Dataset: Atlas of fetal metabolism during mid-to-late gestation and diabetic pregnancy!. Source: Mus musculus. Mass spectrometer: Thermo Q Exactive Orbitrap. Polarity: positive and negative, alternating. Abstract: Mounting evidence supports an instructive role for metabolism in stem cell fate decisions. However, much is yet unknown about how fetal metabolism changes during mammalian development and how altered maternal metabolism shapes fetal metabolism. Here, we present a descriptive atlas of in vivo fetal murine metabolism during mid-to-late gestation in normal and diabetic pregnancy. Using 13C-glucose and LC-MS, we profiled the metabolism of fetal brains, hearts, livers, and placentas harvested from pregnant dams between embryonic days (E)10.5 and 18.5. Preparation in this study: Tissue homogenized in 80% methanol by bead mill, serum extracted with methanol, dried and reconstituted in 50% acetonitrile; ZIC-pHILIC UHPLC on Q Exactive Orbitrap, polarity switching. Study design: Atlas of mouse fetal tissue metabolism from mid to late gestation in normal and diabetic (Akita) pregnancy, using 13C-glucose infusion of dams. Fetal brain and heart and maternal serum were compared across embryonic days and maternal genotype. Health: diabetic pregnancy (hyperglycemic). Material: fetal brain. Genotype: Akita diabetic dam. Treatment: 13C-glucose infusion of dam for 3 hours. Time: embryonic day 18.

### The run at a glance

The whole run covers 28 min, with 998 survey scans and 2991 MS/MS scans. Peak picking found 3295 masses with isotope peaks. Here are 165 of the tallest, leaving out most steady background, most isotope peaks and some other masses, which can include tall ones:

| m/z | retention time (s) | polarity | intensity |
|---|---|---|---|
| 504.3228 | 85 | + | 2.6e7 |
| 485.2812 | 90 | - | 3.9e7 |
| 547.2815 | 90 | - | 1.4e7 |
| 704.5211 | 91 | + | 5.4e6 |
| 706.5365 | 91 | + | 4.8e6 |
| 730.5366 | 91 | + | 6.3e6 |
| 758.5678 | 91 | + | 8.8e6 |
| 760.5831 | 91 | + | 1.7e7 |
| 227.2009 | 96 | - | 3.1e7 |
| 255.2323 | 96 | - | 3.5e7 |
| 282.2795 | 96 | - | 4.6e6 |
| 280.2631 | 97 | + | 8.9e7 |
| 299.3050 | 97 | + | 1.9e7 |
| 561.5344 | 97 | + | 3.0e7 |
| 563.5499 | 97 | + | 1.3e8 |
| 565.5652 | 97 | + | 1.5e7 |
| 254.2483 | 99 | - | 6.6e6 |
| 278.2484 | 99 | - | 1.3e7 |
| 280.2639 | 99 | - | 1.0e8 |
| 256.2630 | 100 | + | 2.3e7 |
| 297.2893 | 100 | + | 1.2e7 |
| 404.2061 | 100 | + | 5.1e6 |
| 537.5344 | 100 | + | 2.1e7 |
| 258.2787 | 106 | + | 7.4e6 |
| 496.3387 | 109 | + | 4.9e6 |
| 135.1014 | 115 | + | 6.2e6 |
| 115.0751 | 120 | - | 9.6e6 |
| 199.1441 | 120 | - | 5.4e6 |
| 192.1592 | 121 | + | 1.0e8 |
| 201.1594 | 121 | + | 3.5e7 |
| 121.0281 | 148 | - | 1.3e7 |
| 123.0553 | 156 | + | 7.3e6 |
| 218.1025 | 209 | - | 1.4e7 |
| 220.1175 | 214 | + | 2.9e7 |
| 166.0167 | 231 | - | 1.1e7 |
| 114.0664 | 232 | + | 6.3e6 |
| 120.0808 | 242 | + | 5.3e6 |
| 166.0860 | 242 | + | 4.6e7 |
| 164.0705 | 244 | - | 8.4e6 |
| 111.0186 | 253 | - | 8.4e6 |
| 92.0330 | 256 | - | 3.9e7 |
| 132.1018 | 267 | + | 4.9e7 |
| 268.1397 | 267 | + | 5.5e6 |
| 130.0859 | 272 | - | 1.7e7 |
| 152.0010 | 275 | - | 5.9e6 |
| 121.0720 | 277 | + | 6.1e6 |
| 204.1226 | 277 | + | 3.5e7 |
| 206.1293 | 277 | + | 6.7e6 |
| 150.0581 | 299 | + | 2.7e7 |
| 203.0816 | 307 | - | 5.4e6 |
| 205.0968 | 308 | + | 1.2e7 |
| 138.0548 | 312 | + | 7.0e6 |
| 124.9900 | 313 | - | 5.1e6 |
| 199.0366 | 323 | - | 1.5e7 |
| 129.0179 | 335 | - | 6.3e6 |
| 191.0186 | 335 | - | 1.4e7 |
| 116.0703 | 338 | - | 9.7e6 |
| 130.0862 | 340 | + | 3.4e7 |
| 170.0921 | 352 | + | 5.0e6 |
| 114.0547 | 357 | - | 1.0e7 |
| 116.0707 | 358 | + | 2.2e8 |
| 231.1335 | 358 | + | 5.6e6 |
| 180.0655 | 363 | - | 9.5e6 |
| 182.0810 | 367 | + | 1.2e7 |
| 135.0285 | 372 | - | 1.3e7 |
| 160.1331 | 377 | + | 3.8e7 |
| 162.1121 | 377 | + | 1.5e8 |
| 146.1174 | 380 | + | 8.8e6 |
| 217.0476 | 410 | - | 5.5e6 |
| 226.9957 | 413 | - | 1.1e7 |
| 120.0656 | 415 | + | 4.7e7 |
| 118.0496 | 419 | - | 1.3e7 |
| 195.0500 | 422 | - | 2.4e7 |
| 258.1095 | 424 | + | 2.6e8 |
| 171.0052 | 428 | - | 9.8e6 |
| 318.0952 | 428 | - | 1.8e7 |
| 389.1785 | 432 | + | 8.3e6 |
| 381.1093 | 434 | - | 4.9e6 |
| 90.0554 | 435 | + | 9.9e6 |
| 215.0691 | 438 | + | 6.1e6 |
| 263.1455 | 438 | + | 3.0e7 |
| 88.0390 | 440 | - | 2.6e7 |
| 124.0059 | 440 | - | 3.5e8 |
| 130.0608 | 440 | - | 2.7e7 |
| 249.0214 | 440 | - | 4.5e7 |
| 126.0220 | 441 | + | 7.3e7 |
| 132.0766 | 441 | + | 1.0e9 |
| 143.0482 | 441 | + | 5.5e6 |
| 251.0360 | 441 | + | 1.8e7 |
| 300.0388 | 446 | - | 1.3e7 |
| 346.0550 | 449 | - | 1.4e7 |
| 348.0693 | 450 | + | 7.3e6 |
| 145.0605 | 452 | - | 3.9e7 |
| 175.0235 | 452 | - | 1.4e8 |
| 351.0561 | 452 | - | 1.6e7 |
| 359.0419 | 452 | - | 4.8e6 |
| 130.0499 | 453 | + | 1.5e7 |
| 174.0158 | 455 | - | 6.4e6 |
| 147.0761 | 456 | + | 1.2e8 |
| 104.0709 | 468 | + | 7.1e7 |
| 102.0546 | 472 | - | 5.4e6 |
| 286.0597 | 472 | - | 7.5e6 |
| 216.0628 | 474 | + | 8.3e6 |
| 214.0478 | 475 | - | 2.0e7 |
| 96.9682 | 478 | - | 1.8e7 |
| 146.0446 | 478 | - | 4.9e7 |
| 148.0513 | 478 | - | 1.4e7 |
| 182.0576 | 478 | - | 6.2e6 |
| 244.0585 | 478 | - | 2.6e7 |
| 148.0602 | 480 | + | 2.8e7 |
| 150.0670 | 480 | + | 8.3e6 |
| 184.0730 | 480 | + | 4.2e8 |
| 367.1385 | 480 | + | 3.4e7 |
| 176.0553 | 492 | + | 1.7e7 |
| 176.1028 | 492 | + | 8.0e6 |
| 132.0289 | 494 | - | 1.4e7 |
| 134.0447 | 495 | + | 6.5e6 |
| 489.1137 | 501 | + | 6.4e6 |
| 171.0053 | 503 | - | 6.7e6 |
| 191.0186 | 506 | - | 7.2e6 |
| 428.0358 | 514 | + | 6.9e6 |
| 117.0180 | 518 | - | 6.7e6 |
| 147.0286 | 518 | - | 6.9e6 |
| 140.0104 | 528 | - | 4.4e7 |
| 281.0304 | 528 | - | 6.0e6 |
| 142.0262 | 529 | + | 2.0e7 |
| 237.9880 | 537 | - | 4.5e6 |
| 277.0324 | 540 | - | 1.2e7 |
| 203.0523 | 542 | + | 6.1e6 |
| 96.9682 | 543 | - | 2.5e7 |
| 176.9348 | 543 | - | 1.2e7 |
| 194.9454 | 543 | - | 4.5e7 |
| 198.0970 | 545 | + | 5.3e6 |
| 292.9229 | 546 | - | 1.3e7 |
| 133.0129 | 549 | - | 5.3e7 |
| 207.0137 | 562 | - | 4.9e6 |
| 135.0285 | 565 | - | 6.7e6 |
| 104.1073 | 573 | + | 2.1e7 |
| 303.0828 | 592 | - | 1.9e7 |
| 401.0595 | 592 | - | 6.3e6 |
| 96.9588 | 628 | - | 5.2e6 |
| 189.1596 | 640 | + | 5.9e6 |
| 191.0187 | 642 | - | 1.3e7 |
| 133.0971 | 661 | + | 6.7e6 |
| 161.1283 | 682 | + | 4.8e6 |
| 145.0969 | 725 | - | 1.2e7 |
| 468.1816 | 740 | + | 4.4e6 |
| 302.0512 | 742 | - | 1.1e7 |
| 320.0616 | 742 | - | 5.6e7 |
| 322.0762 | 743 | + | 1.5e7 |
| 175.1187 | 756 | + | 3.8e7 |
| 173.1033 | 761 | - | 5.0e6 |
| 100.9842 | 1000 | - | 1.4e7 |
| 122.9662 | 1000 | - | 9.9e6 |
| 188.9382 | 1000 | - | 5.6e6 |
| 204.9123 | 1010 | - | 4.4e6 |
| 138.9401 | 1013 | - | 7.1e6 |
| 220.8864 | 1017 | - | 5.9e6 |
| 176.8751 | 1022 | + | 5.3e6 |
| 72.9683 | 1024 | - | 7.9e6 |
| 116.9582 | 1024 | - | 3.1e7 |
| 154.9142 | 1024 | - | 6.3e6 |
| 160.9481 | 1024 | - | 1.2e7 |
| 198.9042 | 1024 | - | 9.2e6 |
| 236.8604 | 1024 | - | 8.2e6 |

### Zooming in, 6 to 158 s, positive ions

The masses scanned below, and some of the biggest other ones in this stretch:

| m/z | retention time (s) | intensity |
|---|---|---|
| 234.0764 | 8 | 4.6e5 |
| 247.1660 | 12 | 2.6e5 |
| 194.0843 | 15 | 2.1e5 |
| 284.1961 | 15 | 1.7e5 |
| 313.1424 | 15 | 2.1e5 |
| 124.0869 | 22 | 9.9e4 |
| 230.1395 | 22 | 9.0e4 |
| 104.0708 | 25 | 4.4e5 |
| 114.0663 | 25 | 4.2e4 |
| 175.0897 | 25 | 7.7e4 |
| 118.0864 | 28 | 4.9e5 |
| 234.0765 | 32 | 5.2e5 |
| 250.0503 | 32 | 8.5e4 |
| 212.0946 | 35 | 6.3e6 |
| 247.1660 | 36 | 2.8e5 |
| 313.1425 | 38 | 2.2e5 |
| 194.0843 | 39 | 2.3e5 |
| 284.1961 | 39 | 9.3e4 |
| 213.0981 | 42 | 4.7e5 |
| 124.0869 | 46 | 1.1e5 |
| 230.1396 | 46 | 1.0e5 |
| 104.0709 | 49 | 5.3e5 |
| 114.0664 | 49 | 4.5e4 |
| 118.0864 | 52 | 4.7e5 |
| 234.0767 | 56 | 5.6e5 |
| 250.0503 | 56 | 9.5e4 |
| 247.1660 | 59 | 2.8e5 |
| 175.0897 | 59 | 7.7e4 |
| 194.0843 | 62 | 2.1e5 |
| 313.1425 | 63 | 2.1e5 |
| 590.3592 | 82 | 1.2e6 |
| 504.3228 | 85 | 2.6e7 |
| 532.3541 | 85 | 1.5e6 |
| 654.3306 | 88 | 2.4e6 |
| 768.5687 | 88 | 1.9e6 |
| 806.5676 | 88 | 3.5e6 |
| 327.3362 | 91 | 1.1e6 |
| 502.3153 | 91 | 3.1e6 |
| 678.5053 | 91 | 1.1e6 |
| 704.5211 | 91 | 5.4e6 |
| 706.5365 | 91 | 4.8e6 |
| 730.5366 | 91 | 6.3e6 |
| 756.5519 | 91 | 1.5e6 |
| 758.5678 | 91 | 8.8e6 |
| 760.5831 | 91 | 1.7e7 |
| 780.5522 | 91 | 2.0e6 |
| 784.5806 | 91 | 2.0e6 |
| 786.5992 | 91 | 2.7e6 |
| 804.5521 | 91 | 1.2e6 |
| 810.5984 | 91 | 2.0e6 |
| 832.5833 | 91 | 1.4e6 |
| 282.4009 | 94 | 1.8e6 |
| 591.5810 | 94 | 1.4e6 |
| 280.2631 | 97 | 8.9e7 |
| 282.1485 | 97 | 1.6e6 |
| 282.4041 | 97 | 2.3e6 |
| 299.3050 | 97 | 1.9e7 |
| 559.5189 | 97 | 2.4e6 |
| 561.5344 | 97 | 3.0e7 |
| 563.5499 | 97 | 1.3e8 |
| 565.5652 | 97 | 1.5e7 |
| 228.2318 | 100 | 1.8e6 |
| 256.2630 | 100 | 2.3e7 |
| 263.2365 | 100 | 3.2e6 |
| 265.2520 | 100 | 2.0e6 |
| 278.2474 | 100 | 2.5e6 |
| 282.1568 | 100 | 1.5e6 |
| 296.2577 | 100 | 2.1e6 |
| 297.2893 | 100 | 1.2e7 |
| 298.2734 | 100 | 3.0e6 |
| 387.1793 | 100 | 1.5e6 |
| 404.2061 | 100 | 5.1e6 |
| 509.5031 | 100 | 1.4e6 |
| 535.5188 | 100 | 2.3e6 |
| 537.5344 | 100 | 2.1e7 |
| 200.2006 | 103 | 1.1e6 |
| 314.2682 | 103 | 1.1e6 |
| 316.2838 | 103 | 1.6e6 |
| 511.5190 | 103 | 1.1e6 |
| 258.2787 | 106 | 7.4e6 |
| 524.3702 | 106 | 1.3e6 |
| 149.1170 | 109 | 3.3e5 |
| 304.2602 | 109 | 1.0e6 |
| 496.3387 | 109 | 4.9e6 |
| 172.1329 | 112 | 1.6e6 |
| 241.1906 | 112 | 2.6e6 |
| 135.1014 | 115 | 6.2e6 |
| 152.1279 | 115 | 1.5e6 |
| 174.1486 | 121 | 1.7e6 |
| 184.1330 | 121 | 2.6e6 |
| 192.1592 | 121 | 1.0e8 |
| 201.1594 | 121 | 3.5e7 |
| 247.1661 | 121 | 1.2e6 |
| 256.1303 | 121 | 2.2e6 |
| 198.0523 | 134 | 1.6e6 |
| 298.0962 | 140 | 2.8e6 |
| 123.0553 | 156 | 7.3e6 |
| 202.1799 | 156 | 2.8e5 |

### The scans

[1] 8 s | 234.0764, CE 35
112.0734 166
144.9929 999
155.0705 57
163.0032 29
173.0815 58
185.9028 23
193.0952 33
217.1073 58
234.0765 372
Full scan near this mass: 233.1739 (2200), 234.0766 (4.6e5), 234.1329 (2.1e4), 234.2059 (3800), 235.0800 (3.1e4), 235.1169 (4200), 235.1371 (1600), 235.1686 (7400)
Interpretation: [M+Na]+ of C7H17NO4S; best candidate, uncertain: C[N+](C)(CCO)CCCS(=O)(=O)[O-]. Likely class: Organic sulfonic acids and derivatives.
Fragment ions: 112.0734: C4H11NNaO+; 144.9929: C3H6NaO3S+; 234.0765: C7H17NNaO4S+ precursor
Structure candidates for C7H17NO4S [M+Na]+, most likely first: C[N+](C)(CCO)CCCS(=O)(=O)[O-], p=59%; not listed, p=41%

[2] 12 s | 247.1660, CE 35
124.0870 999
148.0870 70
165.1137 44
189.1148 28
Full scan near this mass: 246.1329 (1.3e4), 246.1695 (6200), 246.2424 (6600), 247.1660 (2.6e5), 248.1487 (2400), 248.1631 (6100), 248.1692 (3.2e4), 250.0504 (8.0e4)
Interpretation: Ion formula probably C12H19N6+.
Fragment ions: 124.0870: C6H10N3+; 148.0870: C8H10N3+; 165.1137: C8H13N4+

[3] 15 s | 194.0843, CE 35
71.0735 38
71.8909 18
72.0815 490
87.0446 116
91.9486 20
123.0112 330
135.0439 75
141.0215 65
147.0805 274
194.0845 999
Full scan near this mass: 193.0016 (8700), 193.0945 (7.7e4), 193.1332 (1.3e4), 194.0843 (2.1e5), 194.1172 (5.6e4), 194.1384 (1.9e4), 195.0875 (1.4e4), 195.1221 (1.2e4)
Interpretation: Likely formula C7H17NO4S ([M+H-H2O]+, ion C7H16NO3S+). This scan alone may not settle the call.
Fragment ions: 72.0815: C4H10N+; 87.0446: C4H7O2+; 123.0112: C3H7O3S+; 194.0845: C7H16NO3S+ precursor
Structure candidates for C7H17NO4S [M+H-H2O]+, most likely first: 3-[2-hydroxypropyl(methyl)amino]propane-1-sulfonic acid, CC(O)CN(C)CCCS(=O)(=O)O, p=32%; not listed, p=68%

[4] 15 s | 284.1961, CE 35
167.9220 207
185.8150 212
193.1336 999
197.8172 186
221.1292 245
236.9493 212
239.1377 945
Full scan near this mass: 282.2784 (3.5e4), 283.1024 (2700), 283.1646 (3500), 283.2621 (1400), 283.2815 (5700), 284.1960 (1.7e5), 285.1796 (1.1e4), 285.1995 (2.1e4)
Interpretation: Ion formula probably C14H26N3O3+. This scan alone may not settle the call.

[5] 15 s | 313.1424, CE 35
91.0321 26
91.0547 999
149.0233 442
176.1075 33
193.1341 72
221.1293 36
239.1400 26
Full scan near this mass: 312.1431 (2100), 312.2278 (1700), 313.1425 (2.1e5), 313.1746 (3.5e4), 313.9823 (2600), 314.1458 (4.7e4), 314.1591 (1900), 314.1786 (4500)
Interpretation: Likely Benzyl butyl phthalate, CCCCOC(=O)c1ccccc1C(=O)OCc1ccccc1 or a close isomer (C19H20O4, [M+H]+). Likely class: Benzene and substituted derivatives.
Fragment ions: 91.0547: C7H7+; 149.0233: C8H5O3+

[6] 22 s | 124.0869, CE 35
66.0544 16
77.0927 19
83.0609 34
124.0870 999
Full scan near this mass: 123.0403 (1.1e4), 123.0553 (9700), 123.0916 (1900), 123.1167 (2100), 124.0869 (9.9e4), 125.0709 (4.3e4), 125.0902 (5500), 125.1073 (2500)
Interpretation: Ion formula probably C6H10N3+.

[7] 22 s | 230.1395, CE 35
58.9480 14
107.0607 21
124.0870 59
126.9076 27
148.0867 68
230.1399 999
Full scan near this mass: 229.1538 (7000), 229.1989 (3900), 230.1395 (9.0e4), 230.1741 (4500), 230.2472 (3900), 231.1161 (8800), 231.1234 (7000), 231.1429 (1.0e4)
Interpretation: Ion formula C12H16N5+; adduct and structure open. Likely class: Diazines. This scan alone may not settle the call.
Fragment ions: 107.0607: C6H7N2+; 124.0870: C6H10N3+; 148.0867: C8H10N3+; 230.1399: C12H16N5+ precursor

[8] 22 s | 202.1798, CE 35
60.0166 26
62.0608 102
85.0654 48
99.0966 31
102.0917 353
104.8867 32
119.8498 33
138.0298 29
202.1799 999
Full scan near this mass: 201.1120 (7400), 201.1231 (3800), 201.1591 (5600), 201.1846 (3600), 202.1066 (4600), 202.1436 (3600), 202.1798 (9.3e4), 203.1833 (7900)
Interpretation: [M+H]+ of C11H23NO2, probably 4-Hydroxy-1-(2-hydroxyethyl)-2,2,6,6-tetramethylpiperidine, CC1(C)CC(O)CC(C)(C)N1CCO. Likely class: Piperidines.
Fragment ions: 62.0608: C2H8NO+; 85.0654: C5H9O+; 102.0917: C5H12NO+; 202.1799: C11H24NO2+ precursor
Structure candidates for C11H23NO2 [M+H]+, most likely first: 4-Hydroxy-1-(2-hydroxyethyl)-2,2,6,6-tetramethylpiperidine, CC1(C)CC(O)CC(C)(C)N1CCO, p=76%; 1-(2-hydroxyethyl)-2,2,5,6-tetramethylpiperidin-4-ol, CC1C(O)CC(C)(C)N(CCO)C1C, p=4%; 1-(2-hydroxyethyl)-2,2,5,5-tetramethylpiperidin-4-ol, CC1(C)CN(CCO)C(C)(C)CC1O, p=4%; not listed, p=16%

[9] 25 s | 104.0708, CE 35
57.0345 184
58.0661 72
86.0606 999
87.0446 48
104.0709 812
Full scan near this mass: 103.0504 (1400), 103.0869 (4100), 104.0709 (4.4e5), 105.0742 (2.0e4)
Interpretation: [M+H]+ of C4H9NO2; a weak lead is 3-aminoisobutanoic acid, CC(CN)C(=O)O or something close to it.
Fragment ions: 58.0661: C3H8N+; 86.0606: C4H8NO+; 87.0446: C4H7O2+; 104.0709: C4H10NO2+ precursor
Structure candidates for C4H9NO2 [M+H]+, most likely first: 3-aminoisobutanoic acid, CC(CN)C(=O)O, p=40%; not listed, p=60%

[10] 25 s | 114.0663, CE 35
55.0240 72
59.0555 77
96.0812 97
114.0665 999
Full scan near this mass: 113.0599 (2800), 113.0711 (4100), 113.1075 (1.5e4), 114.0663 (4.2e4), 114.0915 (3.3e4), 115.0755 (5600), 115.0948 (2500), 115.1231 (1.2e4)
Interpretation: Ion formula probably C4H8N3O+.

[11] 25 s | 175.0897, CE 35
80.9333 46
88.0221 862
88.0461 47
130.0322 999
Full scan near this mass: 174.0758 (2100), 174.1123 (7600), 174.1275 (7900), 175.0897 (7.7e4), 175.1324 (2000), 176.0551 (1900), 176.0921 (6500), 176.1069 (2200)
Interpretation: Likely formula C7H14N2OS ([M+H]+, ion C7H15N2OS+).
Fragment ions: 88.0221: C3H6NS+; 130.0322: C5H8NOS+

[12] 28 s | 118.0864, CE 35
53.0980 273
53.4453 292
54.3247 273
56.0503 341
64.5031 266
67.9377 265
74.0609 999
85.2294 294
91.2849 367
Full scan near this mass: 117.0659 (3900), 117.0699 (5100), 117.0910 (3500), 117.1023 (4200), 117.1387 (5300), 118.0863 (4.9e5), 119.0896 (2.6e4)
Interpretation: Ion formula C5H12NO2+; adduct and structure open. Some main peaks are unassigned, so the spectrum may be mixed.

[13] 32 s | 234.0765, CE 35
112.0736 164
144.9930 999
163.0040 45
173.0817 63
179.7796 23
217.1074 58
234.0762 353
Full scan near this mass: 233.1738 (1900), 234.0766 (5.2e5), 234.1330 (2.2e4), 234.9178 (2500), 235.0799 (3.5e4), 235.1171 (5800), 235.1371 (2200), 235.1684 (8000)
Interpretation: [M+Na]+ of C7H17NO4S; best candidate, uncertain: C[N+](C)(CCO)CCCS(=O)(=O)[O-]. Likely class: Organic sulfonic acids and derivatives.
Fragment ions: 112.0736: C4H11NNaO+; 144.9930: C3H6NaO3S+; 163.0040: C3H8NaO4S+; 234.0762: C7H17NNaO4S+ precursor
Structure candidates for C7H17NO4S [M+Na]+, most likely first: C[N+](C)(CCO)CCCS(=O)(=O)[O-], p=58%; not listed, p=42%

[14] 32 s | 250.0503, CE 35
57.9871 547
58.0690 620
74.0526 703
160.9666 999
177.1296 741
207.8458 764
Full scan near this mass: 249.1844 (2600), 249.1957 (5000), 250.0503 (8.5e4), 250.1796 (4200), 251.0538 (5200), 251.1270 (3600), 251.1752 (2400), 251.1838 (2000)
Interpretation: Ion formula C7H17KNO4S+; adduct and structure open. Another ion of the same compound would help confirm this. Some main peaks are unassigned, so the spectrum may be mixed.

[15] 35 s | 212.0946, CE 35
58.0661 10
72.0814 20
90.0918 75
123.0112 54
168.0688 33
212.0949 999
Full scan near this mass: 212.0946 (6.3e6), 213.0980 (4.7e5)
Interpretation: Ion formula C7H18NO4S+; adduct and structure open. Likely class: Organic sulfonic acids and derivatives.
Fragment ions: 58.0661: C3H8N+; 72.0814: C4H10N+; 90.0918: C4H12NO+; 123.0112: C3H7O3S+; 168.0688: C5H14NO3S+; 212.0949: C7H18NO4S+ precursor

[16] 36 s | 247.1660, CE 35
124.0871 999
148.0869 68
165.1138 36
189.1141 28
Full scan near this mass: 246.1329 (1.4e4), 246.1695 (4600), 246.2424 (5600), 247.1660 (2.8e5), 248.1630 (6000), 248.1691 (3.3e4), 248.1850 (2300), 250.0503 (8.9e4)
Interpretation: Ion formula probably C12H19N6+.
Fragment ions: 124.0871: C6H10N3+; 148.0869: C8H10N3+

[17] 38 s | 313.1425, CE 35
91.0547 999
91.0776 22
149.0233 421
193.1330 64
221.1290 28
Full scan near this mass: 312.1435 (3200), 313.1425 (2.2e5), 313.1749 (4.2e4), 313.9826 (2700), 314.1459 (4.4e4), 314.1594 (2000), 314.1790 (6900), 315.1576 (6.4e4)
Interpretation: Likely Benzyl butyl phthalate, CCCCOC(=O)c1ccccc1C(=O)OCc1ccccc1 or a close isomer (C19H20O4, [M+H]+). Likely class: Benzene and substituted derivatives.
Fragment ions: 91.0547: C7H7+; 149.0233: C8H5O3+

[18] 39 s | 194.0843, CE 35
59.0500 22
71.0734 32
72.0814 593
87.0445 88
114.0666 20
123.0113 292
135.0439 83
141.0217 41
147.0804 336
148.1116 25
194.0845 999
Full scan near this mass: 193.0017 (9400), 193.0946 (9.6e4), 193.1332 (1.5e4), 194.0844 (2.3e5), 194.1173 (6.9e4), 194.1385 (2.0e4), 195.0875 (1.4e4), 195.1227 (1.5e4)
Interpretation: Likely formula C7H17NO4S ([M+H-H2O]+, ion C7H16NO3S+). This scan alone may not settle the call.
Fragment ions: 72.0814: C4H10N+; 87.0445: C4H7O2+; 123.0113: C3H7O3S+; 194.0845: C7H16NO3S+ precursor
Structure candidates for C7H17NO4S [M+H-H2O]+, most likely first: 3-[2-hydroxypropyl(methyl)amino]propane-1-sulfonic acid, CC(O)CN(C)CCCS(=O)(=O)O, p=32%; not listed, p=68%

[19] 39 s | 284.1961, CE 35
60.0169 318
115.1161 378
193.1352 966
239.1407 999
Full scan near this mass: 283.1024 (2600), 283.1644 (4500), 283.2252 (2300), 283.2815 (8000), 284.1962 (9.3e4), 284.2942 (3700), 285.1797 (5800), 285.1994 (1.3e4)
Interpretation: Ion formula probably C14H26N3O3+. This scan alone may not settle the call.

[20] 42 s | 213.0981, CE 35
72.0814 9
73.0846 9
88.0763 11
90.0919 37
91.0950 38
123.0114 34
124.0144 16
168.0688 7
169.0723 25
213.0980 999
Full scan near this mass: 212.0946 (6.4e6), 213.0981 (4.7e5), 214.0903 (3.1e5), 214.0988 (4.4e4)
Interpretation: Ion formula C7H18NO4S+; adduct and structure open. Likely class: Organic sulfonic acids and derivatives. What was isolated is the M+1 isotope of that ion.

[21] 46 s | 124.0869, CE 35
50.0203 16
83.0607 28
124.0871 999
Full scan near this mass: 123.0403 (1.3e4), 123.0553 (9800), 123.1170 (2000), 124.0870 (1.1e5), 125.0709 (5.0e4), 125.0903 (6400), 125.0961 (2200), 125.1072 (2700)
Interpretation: Ion formula C6H10N3+; adduct and structure open. This scan alone may not settle the call.
Fragment ions: 83.0607: C4H7N2+; 124.0871: C6H10N3+ precursor

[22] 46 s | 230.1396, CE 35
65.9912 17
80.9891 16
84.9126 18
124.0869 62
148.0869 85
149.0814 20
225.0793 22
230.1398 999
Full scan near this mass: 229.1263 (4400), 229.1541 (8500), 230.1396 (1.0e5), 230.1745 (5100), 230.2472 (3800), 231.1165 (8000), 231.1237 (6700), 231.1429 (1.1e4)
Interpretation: Ion formula C12H16N5+; adduct and structure open. Likely class: Diazines. This scan alone may not settle the call.
Fragment ions: 124.0869: C6H10N3+; 148.0869: C8H10N3+; 149.0814: C7H9N4+; 230.1398: C12H16N5+ precursor

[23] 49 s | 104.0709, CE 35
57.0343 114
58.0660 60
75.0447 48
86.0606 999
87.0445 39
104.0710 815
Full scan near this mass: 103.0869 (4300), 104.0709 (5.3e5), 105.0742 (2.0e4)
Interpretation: [M+H]+ of C4H9NO2; a weak lead is 3-aminoisobutanoic acid, CC(CN)C(=O)O or something close to it.
Fragment ions: 57.0343: C3H5O+; 58.0660: C3H8N+; 75.0447: C3H7O2+; 86.0606: C4H8NO+; 104.0710: C4H10NO2+ precursor
Structure candidates for C4H9NO2 [M+H]+, most likely first: 3-aminoisobutanoic acid, CC(CN)C(=O)O, p=40%; not listed, p=60%

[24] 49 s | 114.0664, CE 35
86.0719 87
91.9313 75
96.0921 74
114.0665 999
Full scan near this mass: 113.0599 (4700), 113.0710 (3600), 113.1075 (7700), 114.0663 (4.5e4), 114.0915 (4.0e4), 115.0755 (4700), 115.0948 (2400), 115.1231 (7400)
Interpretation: Ion formula C4H8N3O+; adduct and structure open. This scan alone may not settle the call. The spectrum may be mixed.

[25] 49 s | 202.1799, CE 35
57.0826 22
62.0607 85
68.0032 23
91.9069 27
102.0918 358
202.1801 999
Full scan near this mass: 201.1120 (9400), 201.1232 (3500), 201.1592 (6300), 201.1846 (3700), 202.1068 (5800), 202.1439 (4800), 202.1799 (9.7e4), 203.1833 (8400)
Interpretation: [M+H]+ of C11H23NO2, probably 4-Hydroxy-1-(2-hydroxyethyl)-2,2,6,6-tetramethylpiperidine, CC1(C)CC(O)CC(C)(C)N1CCO.
Fragment ions: 62.0607: C2H8NO+; 102.0918: C5H12NO+; 202.1801: C11H24NO2+ precursor
Structure candidates for C11H23NO2 [M+H]+, most likely first: 4-Hydroxy-1-(2-hydroxyethyl)-2,2,6,6-tetramethylpiperidine, CC1(C)CC(O)CC(C)(C)N1CCO, p=77%; 1-(methoxymethyl)-2,2,6,6-tetramethylpiperidin-4-ol, COCN1C(C)(C)CC(O)CC1(C)C, p=3%; not listed, p=20%

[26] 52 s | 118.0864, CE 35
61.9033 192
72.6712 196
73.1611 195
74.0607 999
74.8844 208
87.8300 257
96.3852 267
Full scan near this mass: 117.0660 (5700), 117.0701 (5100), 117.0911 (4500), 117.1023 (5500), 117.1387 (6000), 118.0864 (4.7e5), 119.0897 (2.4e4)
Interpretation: Ion formula C5H12NO2+; adduct and structure open. Some main peaks are unassigned, so the spectrum may be mixed.

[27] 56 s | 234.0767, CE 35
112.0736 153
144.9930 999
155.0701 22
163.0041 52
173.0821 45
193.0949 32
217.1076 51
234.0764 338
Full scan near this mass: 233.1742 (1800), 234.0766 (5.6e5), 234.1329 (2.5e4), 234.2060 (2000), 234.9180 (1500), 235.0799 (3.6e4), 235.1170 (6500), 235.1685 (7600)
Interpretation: [M+Na]+ of C7H17NO4S; best candidate, uncertain: C[N+](C)(CCO)CCCS(=O)(=O)[O-]. Likely class: Organic sulfonic acids and derivatives.
Fragment ions: 112.0736: C4H11NNaO+; 144.9930: C3H6NaO3S+; 163.0041: C3H8NaO4S+; 234.0764: C7H17NNaO4S+ precursor
Structure candidates for C7H17NO4S [M+Na]+, most likely first: C[N+](C)(CCO)CCCS(=O)(=O)[O-], p=59%; not listed, p=41%

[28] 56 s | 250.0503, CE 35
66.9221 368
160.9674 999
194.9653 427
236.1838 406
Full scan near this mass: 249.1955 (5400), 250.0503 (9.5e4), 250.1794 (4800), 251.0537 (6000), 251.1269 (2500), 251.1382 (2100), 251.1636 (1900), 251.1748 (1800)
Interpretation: Likely inorganic or metal-containing ion.

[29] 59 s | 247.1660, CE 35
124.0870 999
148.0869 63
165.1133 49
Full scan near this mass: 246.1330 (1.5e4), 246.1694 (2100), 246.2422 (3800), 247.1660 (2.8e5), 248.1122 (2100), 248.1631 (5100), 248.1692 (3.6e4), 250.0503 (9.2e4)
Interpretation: Ion formula probably C12H19N6+.
Fragment ions: 124.0870: C6H10N3+; 148.0869: C8H10N3+; 165.1133: C8H13N4+

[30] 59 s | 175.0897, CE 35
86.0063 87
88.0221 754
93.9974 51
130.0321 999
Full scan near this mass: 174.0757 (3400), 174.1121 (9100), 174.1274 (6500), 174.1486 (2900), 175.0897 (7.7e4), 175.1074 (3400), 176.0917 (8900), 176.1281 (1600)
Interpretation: [M+H]+ of C7H14N2OS; best candidate, uncertain: N,N-dimethylmorpholine-4-carbothioamide, CN(C)C(=S)N1CCOCC1.
Fragment ions: 86.0063: C3H4NS+; 88.0221: C3H6NS+; 130.0321: C5H8NOS+
Structure candidates for C7H14N2OS [M+H]+, most likely first: N,N-dimethylmorpholine-4-carbothioamide, CN(C)C(=S)N1CCOCC1, p=59%; not listed, p=41%

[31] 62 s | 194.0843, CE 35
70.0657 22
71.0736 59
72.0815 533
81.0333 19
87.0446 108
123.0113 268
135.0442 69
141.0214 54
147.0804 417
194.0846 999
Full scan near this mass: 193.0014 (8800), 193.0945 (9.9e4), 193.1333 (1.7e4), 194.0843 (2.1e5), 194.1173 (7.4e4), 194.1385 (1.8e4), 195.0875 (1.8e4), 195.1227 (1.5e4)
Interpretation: Likely formula C7H17NO4S ([M+H-H2O]+, ion C7H16NO3S+). This scan alone may not settle the call.
Fragment ions: 70.0657: C4H8N+; 72.0815: C4H10N+; 87.0446: C4H7O2+; 123.0113: C3H7O3S+; 194.0846: C7H16NO3S+ precursor
Structure candidates for C7H17NO4S [M+H-H2O]+, most likely first: 3-[2-hydroxypropyl(methyl)amino]propane-1-sulfonic acid, CC(O)CN(C)CCCS(=O)(=O)O, p=32%; not listed, p=68%

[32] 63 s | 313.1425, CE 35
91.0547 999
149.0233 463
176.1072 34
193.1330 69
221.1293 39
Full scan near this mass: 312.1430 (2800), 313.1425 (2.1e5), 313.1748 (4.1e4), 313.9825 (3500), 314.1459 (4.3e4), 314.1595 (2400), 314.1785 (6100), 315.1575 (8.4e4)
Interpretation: Likely Benzyl butyl phthalate, CCCCOC(=O)c1ccccc1C(=O)OCc1ccccc1 or a close isomer (C19H20O4, [M+H]+). Likely class: Benzene and substituted derivatives.
Fragment ions: 91.0547: C7H7+; 149.0233: C8H5O3+

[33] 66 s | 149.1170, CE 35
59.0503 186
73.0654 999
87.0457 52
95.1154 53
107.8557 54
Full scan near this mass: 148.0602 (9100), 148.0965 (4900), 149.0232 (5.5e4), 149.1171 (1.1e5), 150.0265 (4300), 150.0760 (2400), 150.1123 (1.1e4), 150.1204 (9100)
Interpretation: Ion formula C7H17O3+; adduct and structure open. Likely class: Organooxygen compounds. This scan alone may not settle the call.
Fragment ions: 73.0654: C4H9O+
Structure candidates for C7H16O3 [M+H]+, most likely first: 1-(1-methoxypropan-2-yloxy)propan-2-ol, COCC(C)OCC(C)O, p=7%; CC(CO)OCC(C)(C)O (in silico), p=5%; not listed, p=88%

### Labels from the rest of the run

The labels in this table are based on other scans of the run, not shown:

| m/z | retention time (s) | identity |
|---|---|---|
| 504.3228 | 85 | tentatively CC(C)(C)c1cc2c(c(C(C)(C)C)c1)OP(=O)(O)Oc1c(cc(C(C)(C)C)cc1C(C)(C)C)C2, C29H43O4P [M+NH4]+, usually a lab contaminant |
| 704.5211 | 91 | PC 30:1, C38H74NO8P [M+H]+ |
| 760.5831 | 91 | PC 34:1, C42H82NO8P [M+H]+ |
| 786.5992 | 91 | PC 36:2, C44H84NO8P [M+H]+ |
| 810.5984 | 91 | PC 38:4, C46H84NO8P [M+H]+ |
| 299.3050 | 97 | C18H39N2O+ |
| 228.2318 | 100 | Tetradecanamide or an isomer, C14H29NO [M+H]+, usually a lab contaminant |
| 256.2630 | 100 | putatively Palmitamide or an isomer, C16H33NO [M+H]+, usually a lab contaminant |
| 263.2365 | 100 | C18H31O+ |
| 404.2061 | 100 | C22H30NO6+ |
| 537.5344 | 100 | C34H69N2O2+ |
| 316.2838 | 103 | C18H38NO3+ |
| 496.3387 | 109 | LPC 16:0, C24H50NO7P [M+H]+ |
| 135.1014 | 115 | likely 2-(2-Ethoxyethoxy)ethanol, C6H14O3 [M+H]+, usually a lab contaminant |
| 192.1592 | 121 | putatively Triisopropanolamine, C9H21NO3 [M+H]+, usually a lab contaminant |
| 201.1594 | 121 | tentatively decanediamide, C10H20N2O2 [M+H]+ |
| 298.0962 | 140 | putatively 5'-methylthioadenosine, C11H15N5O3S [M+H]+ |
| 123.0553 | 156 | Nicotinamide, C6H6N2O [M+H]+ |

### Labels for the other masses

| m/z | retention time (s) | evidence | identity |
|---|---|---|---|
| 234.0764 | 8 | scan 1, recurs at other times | tentatively C[N+](C)(CCO)CCCS(=O)(=O)[O-], C7H17NO4S [M+Na]+, usually a lab contaminant (perhaps background, or a peak's tail) |
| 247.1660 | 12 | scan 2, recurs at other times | tentatively C12H19N6+ (perhaps background, or a peak's tail) |
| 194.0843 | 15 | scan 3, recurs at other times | probably C7H17NO4S [M+H-H2O]+ (perhaps background, or a peak's tail) |
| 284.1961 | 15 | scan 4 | tentatively C14H26N3O3+ |
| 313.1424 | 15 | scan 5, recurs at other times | likely Benzyl butyl phthalate or an isomer, C19H20O4 [M+H]+, usually a lab contaminant (perhaps background, or a peak's tail) |
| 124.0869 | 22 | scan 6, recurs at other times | tentatively C6H10N3+ (perhaps background, or a peak's tail) |
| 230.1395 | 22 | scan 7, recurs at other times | probably C12H16N5+ (perhaps background, or a peak's tail) |
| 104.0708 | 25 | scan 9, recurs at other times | tentatively 3-aminoisobutanoic acid or an isomer, C4H9NO2 [M+H]+ (perhaps background, or a peak's tail) |
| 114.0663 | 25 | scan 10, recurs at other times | tentatively C4H8N3O+ (perhaps background, or a peak's tail) |
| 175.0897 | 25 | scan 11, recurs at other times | probably C7H14N2OS [M+H]+ (perhaps background, or a peak's tail) |
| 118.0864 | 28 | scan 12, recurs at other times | probably C5H12NO2+ (the spectrum may be mixed) (perhaps background, or a peak's tail) |
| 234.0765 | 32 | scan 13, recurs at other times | tentatively C[N+](C)(CCO)CCCS(=O)(=O)[O-], C7H17NO4S [M+Na]+, usually a lab contaminant (perhaps background, or a peak's tail) |
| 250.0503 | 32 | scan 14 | probably C7H17KNO4S+ (the spectrum may be mixed) |
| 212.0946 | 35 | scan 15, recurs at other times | C7H18NO4S+ (perhaps background, or a peak's tail) |
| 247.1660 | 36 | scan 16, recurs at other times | tentatively C12H19N6+ (perhaps background, or a peak's tail) |
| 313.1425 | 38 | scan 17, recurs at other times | likely Benzyl butyl phthalate or an isomer, C19H20O4 [M+H]+, usually a lab contaminant (perhaps background, or a peak's tail) |
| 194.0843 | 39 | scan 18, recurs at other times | probably C7H17NO4S [M+H-H2O]+ (perhaps background, or a peak's tail) |
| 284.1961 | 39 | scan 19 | tentatively C14H26N3O3+ |
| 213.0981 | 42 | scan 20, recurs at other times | perhaps an isotope peak of C7H18NO4S+ (perhaps background, or a peak's tail) |
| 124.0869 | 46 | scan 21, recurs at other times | probably C6H10N3+ (perhaps background, or a peak's tail) |
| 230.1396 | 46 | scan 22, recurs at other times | probably C12H16N5+ (perhaps background, or a peak's tail) |
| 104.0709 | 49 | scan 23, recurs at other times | tentatively 3-aminoisobutanoic acid or an isomer, C4H9NO2 [M+H]+ (perhaps background, or a peak's tail) |
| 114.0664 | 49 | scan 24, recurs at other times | probably C4H8N3O+ (the spectrum may be mixed) (perhaps background, or a peak's tail) |
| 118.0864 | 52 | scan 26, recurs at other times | probably C5H12NO2+ (the spectrum may be mixed) (perhaps background, or a peak's tail) |
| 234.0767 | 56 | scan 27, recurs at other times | tentatively C[N+](C)(CCO)CCCS(=O)(=O)[O-], C7H17NO4S [M+Na]+, usually a lab contaminant (perhaps background, or a peak's tail) |
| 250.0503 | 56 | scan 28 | probably an inorganic or metal-containing ion |
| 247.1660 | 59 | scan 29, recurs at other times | tentatively C12H19N6+ (perhaps background, or a peak's tail) |
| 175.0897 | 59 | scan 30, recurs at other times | tentatively N,N-dimethylmorpholine-4-carbothioamide, C7H14N2OS [M+H]+ (perhaps background, or a peak's tail) |
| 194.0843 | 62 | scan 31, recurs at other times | probably C7H17NO4S [M+H-H2O]+ (perhaps background, or a peak's tail) |
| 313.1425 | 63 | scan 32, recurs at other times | likely Benzyl butyl phthalate or an isomer, C19H20O4 [M+H]+, usually a lab contaminant (perhaps background, or a peak's tail) |
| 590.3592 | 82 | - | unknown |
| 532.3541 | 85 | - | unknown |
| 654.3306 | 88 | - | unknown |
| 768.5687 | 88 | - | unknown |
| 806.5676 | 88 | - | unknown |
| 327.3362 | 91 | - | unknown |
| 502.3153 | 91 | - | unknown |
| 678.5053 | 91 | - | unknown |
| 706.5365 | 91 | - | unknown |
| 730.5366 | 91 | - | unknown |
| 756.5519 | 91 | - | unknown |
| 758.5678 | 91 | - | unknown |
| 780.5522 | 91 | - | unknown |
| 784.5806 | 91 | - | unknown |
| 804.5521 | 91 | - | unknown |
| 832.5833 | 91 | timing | probably [M+Na]+ of the molecule that gives 810.5984 (PC 38:4) |
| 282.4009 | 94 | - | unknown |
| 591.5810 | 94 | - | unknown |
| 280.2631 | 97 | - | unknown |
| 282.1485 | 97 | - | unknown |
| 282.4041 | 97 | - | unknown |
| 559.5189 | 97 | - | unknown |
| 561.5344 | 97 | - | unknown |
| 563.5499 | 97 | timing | probably [2M+H]+ of the molecule that gives 299.3050 (C18H35NO) |
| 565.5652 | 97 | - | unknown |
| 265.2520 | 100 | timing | probably [M+H-NH3]+ of the molecule that gives 299.3050 (C18H35NO) |
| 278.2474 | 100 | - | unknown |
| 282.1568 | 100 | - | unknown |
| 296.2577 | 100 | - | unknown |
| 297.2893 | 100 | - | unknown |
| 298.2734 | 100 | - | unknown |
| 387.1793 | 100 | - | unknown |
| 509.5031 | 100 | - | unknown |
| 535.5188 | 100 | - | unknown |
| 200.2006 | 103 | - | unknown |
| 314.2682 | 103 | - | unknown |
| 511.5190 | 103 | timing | probably [2M+H]+ of the molecule that gives 256.2630 (putatively Palmitamide or an isomer), usually a lab contaminant |
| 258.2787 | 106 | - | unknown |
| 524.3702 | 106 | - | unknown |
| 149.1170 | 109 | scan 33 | probably C7H17O3+ |
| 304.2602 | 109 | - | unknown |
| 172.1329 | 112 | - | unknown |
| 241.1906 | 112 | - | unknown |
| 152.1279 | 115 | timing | probably [M+NH4]+ of the molecule that gives 135.1014 (likely 2-(2-Ethoxyethoxy)ethanol), usually a lab contaminant |
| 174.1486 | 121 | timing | probably [M+H-H2O]+ of the molecule that gives 192.1592 (putatively Triisopropanolamine), usually a lab contaminant |
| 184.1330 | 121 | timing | probably [M+H-NH3]+ of the molecule that gives 201.1594 (tentatively decanediamide) |
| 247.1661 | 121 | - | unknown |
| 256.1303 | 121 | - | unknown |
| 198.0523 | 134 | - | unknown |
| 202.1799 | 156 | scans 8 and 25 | likely 4-Hydroxy-1-(2-hydroxyethyl)-2,2,6,6-tetramethylpiperidine, C11H23NO2 [M+H]+, usually a lab contaminant |

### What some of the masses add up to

- At 91 s, 2 masses probably come from one molecule, PC 38:4 (C46H84NO8P): 810.5984 [M+H]+ and 832.5833 [M+Na]+.
- At 97 s, 3 masses probably come from one molecule, C18H35NO: 299.3050 [M+NH4]+, 563.5499 [2M+H]+ and 265.2520 [M+H-NH3]+.
- At 100 s, 2 masses probably come from one molecule, putatively Palmitamide or an isomer (C16H33NO), usually a lab contaminant: 256.2630 [M+H]+ and 511.5190 [2M+H]+.
- At 115 s, 2 masses probably come from one molecule, likely 2-(2-Ethoxyethoxy)ethanol (C6H14O3), usually a lab contaminant: 135.1014 [M+H]+ and 152.1279 [M+NH4]+.
- At 121 s, 2 masses probably come from one molecule, putatively Triisopropanolamine (C9H21NO3), usually a lab contaminant: 192.1592 [M+H]+ and 174.1486 [M+H-H2O]+.
- At 121 s, 2 masses probably come from one molecule, tentatively decanediamide (C10H20N2O2): 201.1594 [M+H]+ and 184.1330 [M+H-NH3]+.